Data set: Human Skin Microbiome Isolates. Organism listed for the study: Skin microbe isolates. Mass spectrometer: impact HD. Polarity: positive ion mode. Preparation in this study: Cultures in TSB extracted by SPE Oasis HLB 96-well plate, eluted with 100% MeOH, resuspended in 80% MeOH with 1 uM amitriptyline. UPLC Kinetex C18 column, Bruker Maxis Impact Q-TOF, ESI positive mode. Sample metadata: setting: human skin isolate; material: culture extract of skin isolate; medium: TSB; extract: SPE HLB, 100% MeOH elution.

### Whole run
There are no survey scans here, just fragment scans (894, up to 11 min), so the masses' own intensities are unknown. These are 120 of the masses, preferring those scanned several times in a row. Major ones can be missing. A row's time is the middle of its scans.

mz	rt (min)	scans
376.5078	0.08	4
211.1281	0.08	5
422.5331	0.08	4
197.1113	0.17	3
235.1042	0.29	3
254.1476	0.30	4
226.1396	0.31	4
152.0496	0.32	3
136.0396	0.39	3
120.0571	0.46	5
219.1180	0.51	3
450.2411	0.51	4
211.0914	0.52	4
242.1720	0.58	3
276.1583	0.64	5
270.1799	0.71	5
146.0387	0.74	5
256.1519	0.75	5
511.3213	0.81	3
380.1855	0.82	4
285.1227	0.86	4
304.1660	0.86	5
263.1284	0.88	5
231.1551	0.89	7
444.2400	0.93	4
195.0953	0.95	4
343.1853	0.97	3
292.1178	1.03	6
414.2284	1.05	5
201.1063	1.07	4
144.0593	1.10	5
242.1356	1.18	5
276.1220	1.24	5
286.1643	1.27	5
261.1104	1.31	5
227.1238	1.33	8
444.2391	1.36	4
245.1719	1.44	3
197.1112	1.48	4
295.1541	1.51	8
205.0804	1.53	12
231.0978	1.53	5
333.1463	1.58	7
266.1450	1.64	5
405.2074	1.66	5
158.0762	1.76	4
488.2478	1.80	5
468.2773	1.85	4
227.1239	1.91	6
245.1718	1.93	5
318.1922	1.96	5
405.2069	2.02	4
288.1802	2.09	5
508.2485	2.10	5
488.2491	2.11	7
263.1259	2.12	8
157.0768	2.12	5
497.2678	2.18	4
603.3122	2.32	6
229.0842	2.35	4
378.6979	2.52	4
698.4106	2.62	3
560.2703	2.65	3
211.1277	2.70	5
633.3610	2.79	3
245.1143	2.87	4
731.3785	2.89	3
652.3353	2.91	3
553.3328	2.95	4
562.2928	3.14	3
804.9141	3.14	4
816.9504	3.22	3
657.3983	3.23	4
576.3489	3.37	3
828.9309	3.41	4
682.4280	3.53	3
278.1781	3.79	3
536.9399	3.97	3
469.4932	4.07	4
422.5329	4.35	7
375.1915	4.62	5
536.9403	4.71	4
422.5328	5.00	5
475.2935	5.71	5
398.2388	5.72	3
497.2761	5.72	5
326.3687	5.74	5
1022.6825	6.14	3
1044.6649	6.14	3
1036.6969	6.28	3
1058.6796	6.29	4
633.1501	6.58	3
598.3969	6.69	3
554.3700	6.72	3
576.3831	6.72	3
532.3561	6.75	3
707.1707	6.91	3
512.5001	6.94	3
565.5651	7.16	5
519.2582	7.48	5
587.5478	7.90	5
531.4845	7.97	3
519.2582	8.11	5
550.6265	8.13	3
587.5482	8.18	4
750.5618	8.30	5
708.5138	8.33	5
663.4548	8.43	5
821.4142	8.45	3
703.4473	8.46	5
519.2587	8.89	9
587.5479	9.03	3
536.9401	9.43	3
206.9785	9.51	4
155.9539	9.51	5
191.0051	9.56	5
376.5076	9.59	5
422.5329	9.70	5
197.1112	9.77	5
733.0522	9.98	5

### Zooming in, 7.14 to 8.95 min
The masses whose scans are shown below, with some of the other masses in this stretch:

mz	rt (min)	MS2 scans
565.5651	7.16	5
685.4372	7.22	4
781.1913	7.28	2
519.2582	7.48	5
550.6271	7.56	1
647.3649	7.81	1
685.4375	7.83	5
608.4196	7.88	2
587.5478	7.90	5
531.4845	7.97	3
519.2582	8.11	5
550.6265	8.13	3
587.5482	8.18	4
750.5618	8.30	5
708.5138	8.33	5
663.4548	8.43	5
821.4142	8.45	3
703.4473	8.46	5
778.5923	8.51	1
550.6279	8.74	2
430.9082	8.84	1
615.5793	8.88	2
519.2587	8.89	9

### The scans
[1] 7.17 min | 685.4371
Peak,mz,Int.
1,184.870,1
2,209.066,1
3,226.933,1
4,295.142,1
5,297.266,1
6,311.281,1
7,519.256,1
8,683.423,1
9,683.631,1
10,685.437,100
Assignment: Ion formula probably C37H67O7P2+. A better scan would help confirm this.

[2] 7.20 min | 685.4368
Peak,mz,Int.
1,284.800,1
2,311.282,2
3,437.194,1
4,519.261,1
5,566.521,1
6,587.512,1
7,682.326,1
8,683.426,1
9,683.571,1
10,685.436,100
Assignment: Ion formula probably C37H67O7P2+. A better scan would help confirm this.

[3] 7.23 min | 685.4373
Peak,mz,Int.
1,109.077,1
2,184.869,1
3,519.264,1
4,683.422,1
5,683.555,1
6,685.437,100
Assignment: Ion formula probably C37H67O7P2+. A better scan would help confirm this.

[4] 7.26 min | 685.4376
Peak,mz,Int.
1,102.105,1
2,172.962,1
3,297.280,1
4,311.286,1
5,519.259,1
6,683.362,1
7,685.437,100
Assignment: Ion formula probably C37H67O7P2+. A better scan would help confirm this.

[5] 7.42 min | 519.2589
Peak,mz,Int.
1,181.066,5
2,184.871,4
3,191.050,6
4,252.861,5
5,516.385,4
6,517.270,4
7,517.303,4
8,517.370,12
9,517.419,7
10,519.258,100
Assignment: Ion formula probably C27H34F3N4O3+.

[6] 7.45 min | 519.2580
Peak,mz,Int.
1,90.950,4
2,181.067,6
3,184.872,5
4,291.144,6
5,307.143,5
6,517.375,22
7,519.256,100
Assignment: Ion formula probably C27H34F3N4O3+. A better scan would help confirm this.

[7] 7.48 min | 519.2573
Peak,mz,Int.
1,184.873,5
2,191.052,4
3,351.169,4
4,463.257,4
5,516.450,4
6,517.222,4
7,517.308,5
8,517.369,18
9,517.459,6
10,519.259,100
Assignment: Ion formula probably C27H34F3N4O3+. A better scan would help confirm this.

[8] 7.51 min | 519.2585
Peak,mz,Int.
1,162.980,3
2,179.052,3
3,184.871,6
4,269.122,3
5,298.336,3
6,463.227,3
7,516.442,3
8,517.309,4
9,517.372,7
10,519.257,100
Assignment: Ion formula probably C27H34F3N4O3+. A better scan would help confirm this.

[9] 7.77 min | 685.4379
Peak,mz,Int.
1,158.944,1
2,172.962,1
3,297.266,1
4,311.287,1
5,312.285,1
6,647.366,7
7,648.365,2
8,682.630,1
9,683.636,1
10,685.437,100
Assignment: Ion formula probably C42H63NaO4P+. This ion alone may not settle the call.

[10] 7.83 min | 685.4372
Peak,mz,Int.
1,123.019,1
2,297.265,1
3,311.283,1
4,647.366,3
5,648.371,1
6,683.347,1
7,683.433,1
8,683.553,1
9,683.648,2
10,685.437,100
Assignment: Composition C42H63NaO4P+; not identified further. This ion alone may not settle the call.

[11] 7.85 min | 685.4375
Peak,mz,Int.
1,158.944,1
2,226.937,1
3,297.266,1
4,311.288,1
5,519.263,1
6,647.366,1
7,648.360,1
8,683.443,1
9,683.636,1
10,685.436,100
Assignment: Composition C42H63NaO4P+; not identified further. This ion alone may not settle the call.

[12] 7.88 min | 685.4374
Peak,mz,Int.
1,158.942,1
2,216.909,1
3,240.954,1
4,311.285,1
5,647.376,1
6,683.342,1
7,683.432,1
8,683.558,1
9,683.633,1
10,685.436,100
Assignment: Composition C42H63NaO4P+; not identified further. This ion alone may not settle the call.

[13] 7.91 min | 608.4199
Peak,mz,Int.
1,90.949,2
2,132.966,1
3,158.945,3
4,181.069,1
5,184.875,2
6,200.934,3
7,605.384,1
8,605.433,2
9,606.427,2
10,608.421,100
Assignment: Ion formula probably C31H64NO6P2+. A better scan would help confirm this.

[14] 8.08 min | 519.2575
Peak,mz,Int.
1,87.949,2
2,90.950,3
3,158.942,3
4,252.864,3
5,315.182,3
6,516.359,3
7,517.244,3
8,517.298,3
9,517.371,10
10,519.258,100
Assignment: Ion formula probably C26H40NaO9+.

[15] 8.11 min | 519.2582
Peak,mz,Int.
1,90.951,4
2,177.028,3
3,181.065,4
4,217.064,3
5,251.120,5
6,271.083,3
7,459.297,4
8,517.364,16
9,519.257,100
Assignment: Ion formula probably C26H40NaO9+. A better scan would help confirm this.

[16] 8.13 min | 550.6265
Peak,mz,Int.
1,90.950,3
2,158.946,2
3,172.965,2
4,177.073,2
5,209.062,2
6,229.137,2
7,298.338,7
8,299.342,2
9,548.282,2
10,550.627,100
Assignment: Reads as inorganic or metal-containing ion. A better scan would help confirm this.

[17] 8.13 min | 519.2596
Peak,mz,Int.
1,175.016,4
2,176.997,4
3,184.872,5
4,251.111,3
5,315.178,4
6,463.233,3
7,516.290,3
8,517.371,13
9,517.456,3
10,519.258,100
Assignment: Ion formula probably C27H34F3N4O3+. A better scan would help confirm this.

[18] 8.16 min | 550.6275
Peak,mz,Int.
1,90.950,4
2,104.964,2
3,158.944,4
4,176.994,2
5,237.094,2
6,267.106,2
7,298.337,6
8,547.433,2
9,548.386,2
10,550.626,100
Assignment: Reads as inorganic or metal-containing ion. A better scan would help confirm this.

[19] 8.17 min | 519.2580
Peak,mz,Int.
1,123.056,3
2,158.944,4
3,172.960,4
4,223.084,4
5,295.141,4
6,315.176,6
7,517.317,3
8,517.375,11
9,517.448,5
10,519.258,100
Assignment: Ion formula probably C27H34F3N4O3+. A better scan would help confirm this.

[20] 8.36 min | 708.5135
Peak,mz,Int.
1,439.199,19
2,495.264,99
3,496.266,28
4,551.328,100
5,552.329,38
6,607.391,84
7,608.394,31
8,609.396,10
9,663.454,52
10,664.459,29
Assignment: Precursor loses C2H7N to 663.454. Candidate ion formulas, none certain: C44H71NO4P+, score 0.09.

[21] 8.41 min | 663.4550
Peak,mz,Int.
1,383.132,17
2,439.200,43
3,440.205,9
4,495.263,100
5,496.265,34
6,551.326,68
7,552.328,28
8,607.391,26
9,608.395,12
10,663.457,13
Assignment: Composition C42H64O4P+; not identified further. A better scan would help confirm this.

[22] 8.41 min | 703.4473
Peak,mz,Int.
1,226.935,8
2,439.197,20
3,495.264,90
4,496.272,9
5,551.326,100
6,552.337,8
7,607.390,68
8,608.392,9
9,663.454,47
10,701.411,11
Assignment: Ion formula probably C42H65NaO5P+.
Peak formulas, by exact mass:
- 663.454 = C42H64O4P+ (loss of HNaO)
- 551.326 = C32H49NaO4P+
- 495.264 = C28H41NaO4P+

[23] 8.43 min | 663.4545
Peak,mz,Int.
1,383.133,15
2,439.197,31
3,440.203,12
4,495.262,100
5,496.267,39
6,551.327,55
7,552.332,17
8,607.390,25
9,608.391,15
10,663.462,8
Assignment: Composition C42H64O4P+; not identified further. A better scan would help confirm this.

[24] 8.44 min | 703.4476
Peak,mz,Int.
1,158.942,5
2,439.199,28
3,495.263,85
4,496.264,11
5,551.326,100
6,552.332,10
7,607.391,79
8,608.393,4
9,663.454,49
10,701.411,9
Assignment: Ion formula probably C42H65NaO5P+.
Peak formulas, by exact mass:
- 663.454 = C42H64O4P+ (loss of HNaO)
- 551.326 = C32H49NaO4P+
- 495.263 = C28H41NaO4P+
- 439.199 = C24H33NaO4P+

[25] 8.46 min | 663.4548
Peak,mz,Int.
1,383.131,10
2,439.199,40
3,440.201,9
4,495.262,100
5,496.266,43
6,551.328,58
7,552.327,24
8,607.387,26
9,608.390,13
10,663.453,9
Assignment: Composition C42H64O4P+; not identified further. A better scan would help confirm this.

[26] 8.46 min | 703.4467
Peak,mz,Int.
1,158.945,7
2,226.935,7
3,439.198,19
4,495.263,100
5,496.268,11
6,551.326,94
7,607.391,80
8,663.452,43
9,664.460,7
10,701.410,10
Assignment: Ion formula probably C42H65NaO5P+.
Peak formulas, by exact mass:
- 551.326 = C32H49NaO4P+
- 495.263 = C28H41NaO4P+
- 158.945 = C2HNaO5P+

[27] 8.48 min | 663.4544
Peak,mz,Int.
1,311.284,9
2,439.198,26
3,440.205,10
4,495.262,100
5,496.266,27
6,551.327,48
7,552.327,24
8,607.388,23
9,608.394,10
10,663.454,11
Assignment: Composition C42H64O4P+; not identified further. A better scan would help confirm this.

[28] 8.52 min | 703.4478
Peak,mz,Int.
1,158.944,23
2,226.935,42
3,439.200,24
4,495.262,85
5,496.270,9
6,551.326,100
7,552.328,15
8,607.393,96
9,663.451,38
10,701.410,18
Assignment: Ion formula probably C42H65NaO5P+.
Peak formulas, by exact mass:
- 607.393 = C38H56O4P+ (loss of C4H9NaO)
- 551.326 = C32H49NaO4P+
- 439.200 = C24H33NaO4P+

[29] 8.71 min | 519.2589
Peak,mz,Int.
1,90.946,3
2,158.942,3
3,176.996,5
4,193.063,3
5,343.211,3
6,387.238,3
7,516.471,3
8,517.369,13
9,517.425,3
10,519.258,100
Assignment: Composition C27H34F3N4O3+; not identified further. A better scan would help confirm this.

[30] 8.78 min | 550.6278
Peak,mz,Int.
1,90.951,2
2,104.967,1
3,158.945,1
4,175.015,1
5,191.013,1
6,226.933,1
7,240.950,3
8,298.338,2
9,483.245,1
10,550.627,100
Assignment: Reads as inorganic or metal-containing ion. A better scan would help confirm this.

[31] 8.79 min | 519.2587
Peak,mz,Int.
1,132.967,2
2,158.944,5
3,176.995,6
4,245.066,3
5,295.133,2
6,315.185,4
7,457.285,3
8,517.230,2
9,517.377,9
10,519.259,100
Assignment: Ion formula probably C27H34F3N4O3+. A better scan would help confirm this.

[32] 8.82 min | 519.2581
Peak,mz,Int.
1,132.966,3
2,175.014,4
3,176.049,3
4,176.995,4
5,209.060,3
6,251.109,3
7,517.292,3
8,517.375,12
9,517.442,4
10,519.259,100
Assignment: Ion formula probably C27H34F3N4O3+. A better scan would help confirm this.

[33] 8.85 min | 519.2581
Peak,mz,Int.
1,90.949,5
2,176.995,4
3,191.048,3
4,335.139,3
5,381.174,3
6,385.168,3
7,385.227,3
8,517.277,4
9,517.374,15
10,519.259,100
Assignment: Ion formula probably C27H34F3N4O3+. A better scan would help confirm this.

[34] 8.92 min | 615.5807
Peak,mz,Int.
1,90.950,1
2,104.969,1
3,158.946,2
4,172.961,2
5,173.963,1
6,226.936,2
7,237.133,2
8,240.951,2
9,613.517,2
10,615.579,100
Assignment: Reads as inorganic or metal-containing ion.

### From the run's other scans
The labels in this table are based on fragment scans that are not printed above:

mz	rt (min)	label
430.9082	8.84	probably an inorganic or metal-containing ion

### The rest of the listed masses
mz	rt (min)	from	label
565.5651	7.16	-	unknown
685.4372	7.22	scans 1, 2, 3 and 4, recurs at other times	tentatively C37H67O7P2+ (perhaps background, or a peak's tail)
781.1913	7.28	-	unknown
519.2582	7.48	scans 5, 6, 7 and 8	tentatively C27H34F3N4O3+
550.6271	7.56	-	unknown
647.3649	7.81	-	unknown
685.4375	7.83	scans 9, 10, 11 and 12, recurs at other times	tentatively C42H63NaO4P+ (perhaps background, or a peak's tail)
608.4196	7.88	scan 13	tentatively C31H64NO6P2+
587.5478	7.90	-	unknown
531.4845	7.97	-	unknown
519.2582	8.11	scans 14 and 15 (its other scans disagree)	tentatively C26H40NaO9+
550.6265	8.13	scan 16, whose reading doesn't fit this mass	unknown
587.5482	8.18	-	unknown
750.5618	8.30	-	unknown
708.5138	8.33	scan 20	unknown
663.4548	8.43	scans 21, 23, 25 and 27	probably C42H64O4P+
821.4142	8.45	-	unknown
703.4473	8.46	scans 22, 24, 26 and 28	tentatively C42H65NaO5P+
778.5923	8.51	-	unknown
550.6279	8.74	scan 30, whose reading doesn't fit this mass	unknown
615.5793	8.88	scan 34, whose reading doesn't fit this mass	unknown
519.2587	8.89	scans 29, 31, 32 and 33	probably C27H34F3N4O3+